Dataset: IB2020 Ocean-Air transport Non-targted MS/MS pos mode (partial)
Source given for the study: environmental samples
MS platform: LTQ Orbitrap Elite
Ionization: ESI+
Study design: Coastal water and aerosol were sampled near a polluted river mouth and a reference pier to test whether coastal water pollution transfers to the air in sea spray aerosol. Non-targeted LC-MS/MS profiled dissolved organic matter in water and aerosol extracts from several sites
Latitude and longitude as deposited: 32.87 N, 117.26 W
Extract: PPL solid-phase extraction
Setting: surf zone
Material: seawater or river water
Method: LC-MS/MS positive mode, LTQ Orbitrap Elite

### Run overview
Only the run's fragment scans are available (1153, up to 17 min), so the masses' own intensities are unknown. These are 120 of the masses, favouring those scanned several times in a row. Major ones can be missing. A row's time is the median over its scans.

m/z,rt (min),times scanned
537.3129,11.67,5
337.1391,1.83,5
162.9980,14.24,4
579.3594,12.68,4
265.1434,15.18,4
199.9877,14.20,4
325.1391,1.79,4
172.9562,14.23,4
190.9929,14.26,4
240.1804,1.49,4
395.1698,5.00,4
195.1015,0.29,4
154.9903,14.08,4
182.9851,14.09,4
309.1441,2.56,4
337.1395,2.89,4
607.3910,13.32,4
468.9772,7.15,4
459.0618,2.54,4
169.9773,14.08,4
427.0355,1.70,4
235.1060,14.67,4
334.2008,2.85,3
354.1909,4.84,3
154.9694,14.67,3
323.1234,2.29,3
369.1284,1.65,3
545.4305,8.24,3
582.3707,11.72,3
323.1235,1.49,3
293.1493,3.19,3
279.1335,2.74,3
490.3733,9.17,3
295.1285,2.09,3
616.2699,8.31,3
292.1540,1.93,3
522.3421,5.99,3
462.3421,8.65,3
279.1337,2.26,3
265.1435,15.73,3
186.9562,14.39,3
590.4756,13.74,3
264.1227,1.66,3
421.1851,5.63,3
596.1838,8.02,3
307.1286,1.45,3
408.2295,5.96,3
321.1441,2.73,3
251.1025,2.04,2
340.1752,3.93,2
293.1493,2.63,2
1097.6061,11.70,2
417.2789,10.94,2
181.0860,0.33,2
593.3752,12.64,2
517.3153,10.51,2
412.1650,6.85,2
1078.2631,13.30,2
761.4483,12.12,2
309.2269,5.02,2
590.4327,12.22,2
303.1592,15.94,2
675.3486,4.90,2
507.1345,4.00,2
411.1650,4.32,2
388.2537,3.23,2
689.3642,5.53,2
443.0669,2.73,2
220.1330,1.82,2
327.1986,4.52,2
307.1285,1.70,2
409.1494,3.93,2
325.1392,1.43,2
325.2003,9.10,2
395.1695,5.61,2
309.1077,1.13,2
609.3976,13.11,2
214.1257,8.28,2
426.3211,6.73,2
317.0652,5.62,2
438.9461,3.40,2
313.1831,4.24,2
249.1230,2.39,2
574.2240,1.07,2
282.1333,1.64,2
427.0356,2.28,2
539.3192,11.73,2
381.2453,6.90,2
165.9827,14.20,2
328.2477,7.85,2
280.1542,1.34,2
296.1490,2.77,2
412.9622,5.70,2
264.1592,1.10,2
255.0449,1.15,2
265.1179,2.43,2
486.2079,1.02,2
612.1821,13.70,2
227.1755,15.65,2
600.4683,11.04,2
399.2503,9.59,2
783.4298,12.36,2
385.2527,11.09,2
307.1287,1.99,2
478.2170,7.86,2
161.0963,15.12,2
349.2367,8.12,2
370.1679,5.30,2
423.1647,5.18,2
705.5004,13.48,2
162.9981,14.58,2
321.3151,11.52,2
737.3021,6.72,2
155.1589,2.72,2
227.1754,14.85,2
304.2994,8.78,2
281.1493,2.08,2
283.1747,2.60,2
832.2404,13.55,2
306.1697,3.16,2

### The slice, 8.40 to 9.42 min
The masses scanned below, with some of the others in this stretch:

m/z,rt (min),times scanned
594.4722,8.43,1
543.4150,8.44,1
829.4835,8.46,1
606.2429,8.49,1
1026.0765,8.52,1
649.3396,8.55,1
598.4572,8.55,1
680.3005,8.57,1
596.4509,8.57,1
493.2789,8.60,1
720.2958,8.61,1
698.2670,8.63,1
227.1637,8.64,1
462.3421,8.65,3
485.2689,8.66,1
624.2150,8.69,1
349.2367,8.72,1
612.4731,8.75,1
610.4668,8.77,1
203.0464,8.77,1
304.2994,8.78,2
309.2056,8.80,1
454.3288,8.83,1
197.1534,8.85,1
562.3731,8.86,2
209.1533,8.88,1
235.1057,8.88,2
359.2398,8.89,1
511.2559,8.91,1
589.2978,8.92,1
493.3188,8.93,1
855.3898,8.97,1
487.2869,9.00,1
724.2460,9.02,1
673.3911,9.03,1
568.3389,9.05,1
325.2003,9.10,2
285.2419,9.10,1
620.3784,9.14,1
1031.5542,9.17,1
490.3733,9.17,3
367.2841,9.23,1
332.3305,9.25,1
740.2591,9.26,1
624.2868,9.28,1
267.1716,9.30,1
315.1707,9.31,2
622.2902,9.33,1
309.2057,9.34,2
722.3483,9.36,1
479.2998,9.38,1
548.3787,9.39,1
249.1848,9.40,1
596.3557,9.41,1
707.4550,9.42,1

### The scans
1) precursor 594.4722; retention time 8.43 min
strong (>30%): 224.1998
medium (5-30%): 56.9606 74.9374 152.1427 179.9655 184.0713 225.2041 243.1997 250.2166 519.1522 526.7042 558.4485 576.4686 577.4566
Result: Ranked ion formulas (unconfirmed): C35H64NO6+, score 0.20. Neutral losses: 2 H2O to 558.4485. Small ions: 152.1427 C10H18N+.

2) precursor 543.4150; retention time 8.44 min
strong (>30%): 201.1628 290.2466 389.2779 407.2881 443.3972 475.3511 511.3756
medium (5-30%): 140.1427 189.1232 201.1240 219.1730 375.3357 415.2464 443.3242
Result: C33H55N2O4+; most likely C33H54N2O4 as [M+H]+. No structure assigned.
Peak assignments:
- 140.1427 = C9H18N+
- 189.1232 = C8H17N2O3+
- 201.1628 = C15H21+
- 219.1730 = C15H23O+
- 290.2466 = C19H32NO+
- 375.3357 = C24H43N2O+
- 389.2779 = C23H37N2O3+
- 407.2881 = C23H39N2O4+
- 443.3242 = C27H43N2O3+
- 443.3972 = C29H51N2O+
- 475.3511 = C28H47N2O4+

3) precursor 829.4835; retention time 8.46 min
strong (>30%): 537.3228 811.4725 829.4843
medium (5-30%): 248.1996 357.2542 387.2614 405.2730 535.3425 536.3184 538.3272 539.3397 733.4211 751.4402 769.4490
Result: Neutral losses: H2O to 811.4725.

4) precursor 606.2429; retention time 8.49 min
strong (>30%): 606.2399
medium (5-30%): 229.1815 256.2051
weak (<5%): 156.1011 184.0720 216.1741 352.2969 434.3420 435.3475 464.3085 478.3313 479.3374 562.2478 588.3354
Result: Small ions: 156.1011 C8H14NO2+.

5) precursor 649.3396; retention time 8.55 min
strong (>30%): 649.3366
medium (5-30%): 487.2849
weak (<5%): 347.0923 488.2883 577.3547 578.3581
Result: C29H54NaO14+; most likely C29H54O14 as [M+Na]+. No structure assigned. Likely class: Glycerolipids.
Peak assignments:
- 347.0923 = C12H20NaO10+
- 487.2849 = C23H44NaO9+
- 649.3366 = C29H54NaO14+ (precursor)

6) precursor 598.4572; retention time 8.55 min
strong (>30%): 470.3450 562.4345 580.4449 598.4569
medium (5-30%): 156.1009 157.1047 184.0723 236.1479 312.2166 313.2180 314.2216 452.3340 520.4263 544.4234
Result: Best ion formula, uncertain: C34H62NO7+. The selected precursor is its M+2 isotope peak.

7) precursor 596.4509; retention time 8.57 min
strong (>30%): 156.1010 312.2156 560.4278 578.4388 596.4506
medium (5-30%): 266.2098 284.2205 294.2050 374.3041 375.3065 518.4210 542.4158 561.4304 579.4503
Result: Composition C34H62NO7+; not identified further.
Peak assignments:
- 156.1010 = C8H14NO2+
- 266.2098 = C16H28NO2+
- 284.2205 = C16H30NO3+
- 294.2050 = C17H28NO3+
- 312.2156 = C17H30NO4+
- 374.3041 = C24H40NO2+
- 560.4278 = C34H58NO5+
- 578.4388 = C34H60NO6+
- 596.4506 = C34H62NO7+ (precursor)

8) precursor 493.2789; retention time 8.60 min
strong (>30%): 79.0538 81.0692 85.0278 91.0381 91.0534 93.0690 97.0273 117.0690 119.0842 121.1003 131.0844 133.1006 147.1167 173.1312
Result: Best ion formula, uncertain: C27H41O8+.
Peak assignments:
- 79.0538 = C6H7+
- 81.0692 = C6H9+
- 85.0278 = C4H5O2+
- 91.0381 = C3H7O3+
- 91.0534 = C7H7+
- 93.0690 = C7H9+
- 97.0273 = C5H5O2+
- 117.0690 = C9H9+
- 119.0842 = C9H11+
- 121.1003 = C9H13+
- 131.0844 = C10H11+
- 133.1006 = C10H13+
- 147.1167 = C11H15+
- 173.1312 = C13H17+

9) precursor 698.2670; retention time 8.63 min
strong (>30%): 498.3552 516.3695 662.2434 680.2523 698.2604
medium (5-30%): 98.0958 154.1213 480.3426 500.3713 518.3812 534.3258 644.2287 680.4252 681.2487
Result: Neutral losses: 2 H2O to 662.2434. Small ions: 98.0958 C6H12N+.

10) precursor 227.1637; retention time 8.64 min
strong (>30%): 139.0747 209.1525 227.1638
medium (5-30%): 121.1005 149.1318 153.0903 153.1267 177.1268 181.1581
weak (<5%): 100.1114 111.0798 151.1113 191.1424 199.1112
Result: Composition C13H23O3+; not identified further.
Peak assignments:
- 111.0798 = C7H11O+
- 121.1005 = C9H13+
- 139.0747 = C8H11O2+
- 149.1318 = C11H17+
- 151.1113 = C10H15O+
- 153.0903 = C9H13O2+
- 153.1267 = C10H17O+
- 177.1268 = C12H17O+
- 181.1581 = C12H21O+
- 209.1525 = C13H21O2+
- 227.1638 = C13H23O3+ (precursor)

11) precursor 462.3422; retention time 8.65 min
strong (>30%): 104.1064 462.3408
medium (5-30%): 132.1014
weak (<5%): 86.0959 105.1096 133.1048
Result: Tentatively LDGCC 14:0, CCCCCCCCCCCCCC(=O)OCC(O)COC(OCC[N+](C)(C)C)C(=O)[O-] or a related isomer (C24H47NO7, [M+H]+).
Peak assignments:
- 104.1064 = C5H14NO+
- 132.1014 = C6H14NO2+
- 462.3408 = C24H48NO7+ (precursor)

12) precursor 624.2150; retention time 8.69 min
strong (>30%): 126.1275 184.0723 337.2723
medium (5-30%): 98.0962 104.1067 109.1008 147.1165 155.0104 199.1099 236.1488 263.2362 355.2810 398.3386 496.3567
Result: Small ions: 147.1165 C11H15+, 126.1275 C8H16N+, 109.1008 C8H13+, 104.1067 C5H14NO+, 98.0962 C6H12N+. Possible markers: 104.1067 (choline).

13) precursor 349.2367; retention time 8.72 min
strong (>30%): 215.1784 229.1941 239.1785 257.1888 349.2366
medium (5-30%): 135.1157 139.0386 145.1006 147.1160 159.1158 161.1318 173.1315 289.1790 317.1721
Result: C21H33O4+; most likely C21H32O4 as [M+H]+. No structure assigned.
Peak assignments:
- 135.1157 = C10H15+
- 139.0386 = C7H7O3+
- 145.1006 = C11H13+
- 147.1160 = C11H15+
- 159.1158 = C12H15+
- 161.1318 = C12H17+
- 173.1315 = C13H17+
- 215.1784 = C16H23+
- 229.1941 = C17H25+
- 239.1785 = C18H23+
- 257.1888 = C18H25O+
- 289.1790 = C18H25O3+
- 349.2366 = C21H33O4+ (precursor)

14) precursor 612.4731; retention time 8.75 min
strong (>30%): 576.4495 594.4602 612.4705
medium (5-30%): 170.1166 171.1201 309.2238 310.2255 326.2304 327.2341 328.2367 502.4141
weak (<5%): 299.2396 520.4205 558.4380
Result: C37H62N3O4+; most likely C37H61N3O4 as [M+H]+. No structure assigned.
Peak assignments:
- 170.1166 = C9H16NO2+
- 310.2255 = C20H28N3+
- 326.2304 = C18H32NO4+
- 328.2367 = C20H30N3O+
- 502.4141 = C34H52N3+
- 558.4380 = C37H56N3O+
- 576.4495 = C37H58N3O2+
- 594.4602 = C37H60N3O3+
- 612.4705 = C37H62N3O4+ (precursor)

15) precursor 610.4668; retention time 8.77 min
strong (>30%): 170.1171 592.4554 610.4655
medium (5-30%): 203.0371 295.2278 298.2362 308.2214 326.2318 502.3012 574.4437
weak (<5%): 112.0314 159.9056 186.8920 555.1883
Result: Composition C35H64NO7+; not identified further.
Peak assignments:
- 170.1171 = C9H16NO2+
- 298.2362 = C17H32NO3+
- 308.2214 = C18H30NO3+
- 326.2318 = C18H32NO4+
- 574.4437 = C35H60NO5+
- 592.4554 = C35H62NO6+
- 610.4655 = C35H64NO7+ (precursor)

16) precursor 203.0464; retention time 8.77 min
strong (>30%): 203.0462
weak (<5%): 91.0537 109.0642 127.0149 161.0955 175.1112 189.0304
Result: Best ion formula, uncertain: C8H12O4P+.
Chance of each structure for C8H11O4P [M+H]+:
- dimethyl phenyl phosphate, COP(=O)(OC)Oc1ccccc1 47%
- not listed 53%
Peak assignments:
- 91.0537 = C7H7+
- 109.0642 = C7H9O+
- 127.0149 = C2H8O4P+
- 189.0304 = C7H10O4P+
- 203.0462 = C8H12O4P+ (precursor)

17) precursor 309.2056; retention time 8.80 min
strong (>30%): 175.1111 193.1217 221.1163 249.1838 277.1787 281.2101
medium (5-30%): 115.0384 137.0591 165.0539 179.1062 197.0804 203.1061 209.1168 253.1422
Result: C18H29O4+; most likely C18H28O4 as [M+H]+. No structure assigned.
Peak assignments:
- 115.0384 = C5H7O3+
- 137.0591 = C8H9O2+
- 165.0539 = C9H9O3+
- 175.1111 = C12H15O+
- 179.1062 = C11H15O2+
- 193.1217 = C12H17O2+
- 197.0804 = C10H13O4+
- 209.1168 = C12H17O3+
- 221.1163 = C13H17O3+
- 249.1838 = C16H25O2+
- 253.1422 = C14H21O4+
- 277.1787 = C17H25O3+
- 281.2101 = C17H29O3+

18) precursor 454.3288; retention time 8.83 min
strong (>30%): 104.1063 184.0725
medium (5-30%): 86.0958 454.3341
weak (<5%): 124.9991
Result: Probably LPC O-14:0, C22H48NO6P, as [M+H]+.
Peak assignments:
- 86.0958 = C5H12N+
- 104.1063 = C5H14NO+
- 124.9991 = C2H6O4P+
- 184.0725 = C5H15NO4P+

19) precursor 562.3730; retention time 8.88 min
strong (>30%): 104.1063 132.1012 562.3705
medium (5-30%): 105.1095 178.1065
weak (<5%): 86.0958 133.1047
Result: Tentatively LDGCC 22:6, CCC=CCC=CCC=CCC=CCC=CCC=CCCC(=O)OCC(O)COC(OCC[N+](C)(C)C)C(=O)[O-] or a related isomer (C32H51NO7, [M+H]+).
Peak assignments:
- 104.1063 = C5H14NO+
- 132.1012 = C6H14NO2+
- 178.1065 = C7H16NO4+
- 562.3705 = C32H52NO7+ (precursor)

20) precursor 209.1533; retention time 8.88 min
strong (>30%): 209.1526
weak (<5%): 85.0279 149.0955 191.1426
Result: C13H21O2+; most likely C13H20O2 as [M+H]+. No structure assigned.
Chance of each structure for C13H20O2 [M+H]+:
- 1-(2,6,6-trimethylcyclohex-2-en-1-yl)butane-1,3-dione, CC(=O)CC(=O)C1C(C)=CCCC1(C)C 28%
- 1-(2,6,6-trimethylcyclohex-3-en-1-yl)butane-1,3-dione, CC(=O)CC(=O)C1C(C)C=CCC1(C)C 16%
- 1-(2,2-dimethyl-6-methylidenecyclohexyl)butane-1,3-dione, C=C1CCCC(C)(C)C1C(=O)CC(C)=O 5%
- not listed 51%
Peak assignments:
- 85.0279 = C4H5O2+
- 149.0955 = C10H13O+
- 191.1426 = C13H19O+
- 209.1526 = C13H21O2+ (precursor)

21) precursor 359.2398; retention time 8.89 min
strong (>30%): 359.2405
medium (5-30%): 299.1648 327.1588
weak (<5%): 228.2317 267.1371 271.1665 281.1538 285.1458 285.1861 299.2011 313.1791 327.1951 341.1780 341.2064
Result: Composition C17H36NaO6+; not identified further. Another ion of the same compound would help confirm this.

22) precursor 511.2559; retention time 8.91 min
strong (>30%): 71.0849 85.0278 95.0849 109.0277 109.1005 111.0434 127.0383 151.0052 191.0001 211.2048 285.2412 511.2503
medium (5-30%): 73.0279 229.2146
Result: Tentatively the lipid SQMG 14:0 (C23H44O11S, [M+H-H2O]+).
Peak assignments:
- 71.0849 = C5H11+
- 73.0279 = C3H5O2+
- 85.0278 = C4H5O2+
- 95.0849 = C7H11+
- 109.0277 = C6H5O2+
- 109.1005 = C8H13+
- 111.0434 = C6H7O2+
- 127.0383 = C6H7O3+
- 151.0052 = C4H7O4S+
- 191.0001 = C6H7O5S+
- 211.2048 = C14H27O+
- 229.2146 = C14H29O2+
- 285.2412 = C17H33O3+
- 511.2503 = C23H43O10S+ (precursor)

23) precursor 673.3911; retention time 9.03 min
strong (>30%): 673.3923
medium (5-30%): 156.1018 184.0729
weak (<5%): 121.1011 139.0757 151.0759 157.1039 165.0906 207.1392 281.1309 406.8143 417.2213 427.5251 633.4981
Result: Small ions: 165.0906 C10H13O2+, 156.1018 C8H14NO2+, 121.1011 C9H13+.

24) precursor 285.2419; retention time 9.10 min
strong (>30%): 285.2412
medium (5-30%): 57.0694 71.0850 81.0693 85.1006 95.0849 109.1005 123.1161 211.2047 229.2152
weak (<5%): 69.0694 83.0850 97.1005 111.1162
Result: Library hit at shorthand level: MG 14:0 | C17H34O4 | [M+H-H2O]+. Class: monoacylglycerol.
Peak assignments:
- 57.0694 = C4H9+
- 69.0694 = C5H9+
- 71.0850 = C5H11+
- 81.0693 = C6H9+
- 83.0850 = C6H11+
- 85.1006 = C6H13+
- 95.0849 = C7H11+
- 97.1005 = C7H13+
- 109.1005 = C8H13+
- 111.1162 = C8H15+
- 123.1161 = C9H15+
- 211.2047 = C14H27O+
- 229.2152 = C14H29O2+
- 285.2412 = C17H33O3+ (precursor)

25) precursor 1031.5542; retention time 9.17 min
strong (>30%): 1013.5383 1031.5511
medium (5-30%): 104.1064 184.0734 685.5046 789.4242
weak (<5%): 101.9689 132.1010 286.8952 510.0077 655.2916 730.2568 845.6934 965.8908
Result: Neutral losses: H2O to 1013.5383. Small ions: 132.1010 C6H14NO2+, 104.1064 C5H14NO+. Possible markers: 104.1064 (choline).

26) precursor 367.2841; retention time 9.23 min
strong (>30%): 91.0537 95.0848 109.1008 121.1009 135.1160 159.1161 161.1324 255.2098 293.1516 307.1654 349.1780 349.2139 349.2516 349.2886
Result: Best ion formula, uncertain: C22H39O4+.
Peak assignments:
- 91.0537 = C7H7+
- 95.0848 = C7H11+
- 109.1008 = C8H13+
- 121.1009 = C9H13+
- 135.1160 = C10H15+
- 159.1161 = C12H15+
- 161.1324 = C12H17+
- 255.2098 = C19H27+

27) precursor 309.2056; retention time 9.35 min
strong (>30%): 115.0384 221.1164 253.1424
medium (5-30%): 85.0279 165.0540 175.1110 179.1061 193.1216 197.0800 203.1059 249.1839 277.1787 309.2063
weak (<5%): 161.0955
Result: Composition C18H29O4+; not identified further.
Peak assignments:
- 85.0279 = C4H5O2+
- 115.0384 = C5H7O3+
- 161.0955 = C11H13O+
- 165.0540 = C9H9O3+
- 175.1110 = C12H15O+
- 179.1061 = C11H15O2+
- 193.1216 = C12H17O2+
- 197.0800 = C10H13O4+
- 221.1164 = C13H17O3+
- 249.1839 = C16H25O2+
- 253.1424 = C14H21O4+
- 277.1787 = C17H25O3+
- 309.2063 = C18H29O4+ (precursor)

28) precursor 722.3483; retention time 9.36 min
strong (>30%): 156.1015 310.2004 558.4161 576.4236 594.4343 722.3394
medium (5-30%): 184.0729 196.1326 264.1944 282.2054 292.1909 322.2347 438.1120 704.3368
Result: Neutral losses: H2O to 704.3368. Small ions: 156.1015 C8H14NO2+.

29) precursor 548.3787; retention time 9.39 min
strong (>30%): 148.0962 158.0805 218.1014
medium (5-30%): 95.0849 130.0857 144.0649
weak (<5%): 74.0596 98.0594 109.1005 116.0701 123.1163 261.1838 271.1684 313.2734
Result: Ranked ion formulas (unconfirmed): C28H54NO9+, score 0.82. Under C28H54NO9+: assigned ions: 218.1014 C9H16NO5+, 158.0805 C7H12NO3+, 95.0849 C7H11+.

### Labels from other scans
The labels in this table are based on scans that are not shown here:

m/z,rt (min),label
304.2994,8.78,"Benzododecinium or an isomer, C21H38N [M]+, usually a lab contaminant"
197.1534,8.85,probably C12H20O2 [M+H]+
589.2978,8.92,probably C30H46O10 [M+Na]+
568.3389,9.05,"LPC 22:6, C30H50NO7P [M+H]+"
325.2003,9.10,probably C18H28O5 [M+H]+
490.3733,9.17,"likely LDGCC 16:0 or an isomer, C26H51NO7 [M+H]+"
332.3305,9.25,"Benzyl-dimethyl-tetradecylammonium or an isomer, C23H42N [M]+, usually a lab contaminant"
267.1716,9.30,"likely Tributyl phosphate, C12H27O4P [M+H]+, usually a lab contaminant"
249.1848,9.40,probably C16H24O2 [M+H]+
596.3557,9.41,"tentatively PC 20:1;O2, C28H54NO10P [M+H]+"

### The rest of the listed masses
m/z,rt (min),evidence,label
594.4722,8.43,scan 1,unassigned
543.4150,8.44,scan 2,probably C33H54N2O4 [M+H]+
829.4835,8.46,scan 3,unassigned
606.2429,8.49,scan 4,unassigned
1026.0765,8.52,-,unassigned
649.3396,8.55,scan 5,probably C29H54O14 [M+Na]+
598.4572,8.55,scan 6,perhaps an isotope peak of C34H62NO7+
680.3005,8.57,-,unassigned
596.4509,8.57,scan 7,C34H62NO7+
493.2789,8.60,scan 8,tentatively C27H41O8+
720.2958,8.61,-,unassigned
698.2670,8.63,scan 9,unassigned
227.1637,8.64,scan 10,C13H23O3+
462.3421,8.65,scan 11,"tentatively LDGCC 14:0 or an isomer, C24H47NO7 [M+H]+"
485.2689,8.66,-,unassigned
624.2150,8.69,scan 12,unassigned
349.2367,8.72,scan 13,probably C21H32O4 [M+H]+
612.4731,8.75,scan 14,probably C37H61N3O4 [M+H]+
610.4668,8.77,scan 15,C35H64NO7+
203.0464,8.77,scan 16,tentatively C8H12O4P+
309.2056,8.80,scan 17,probably C18H28O4 [M+H]+
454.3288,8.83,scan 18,"likely LPC O-14:0, C22H48NO6P [M+H]+"
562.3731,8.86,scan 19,"tentatively LDGCC 22:6 or an isomer, C32H51NO7 [M+H]+"
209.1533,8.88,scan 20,probably C13H20O2 [M+H]+
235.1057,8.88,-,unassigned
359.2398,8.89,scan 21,probably C17H36NaO6+
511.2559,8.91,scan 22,"tentatively SQMG 14:0, C23H44O11S [M+H-H2O]+"
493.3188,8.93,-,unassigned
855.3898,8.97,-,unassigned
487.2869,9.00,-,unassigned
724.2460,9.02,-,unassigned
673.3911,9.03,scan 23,unassigned
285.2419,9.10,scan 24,"putatively MG 14:0, C17H34O4 [M+H-H2O]+"
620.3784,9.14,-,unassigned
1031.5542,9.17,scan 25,unassigned
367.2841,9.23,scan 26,tentatively C22H39O4+
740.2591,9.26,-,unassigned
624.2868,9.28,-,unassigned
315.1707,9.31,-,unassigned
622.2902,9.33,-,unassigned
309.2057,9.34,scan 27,C18H29O4+
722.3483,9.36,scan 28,unassigned
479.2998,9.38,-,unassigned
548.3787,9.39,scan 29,unassigned
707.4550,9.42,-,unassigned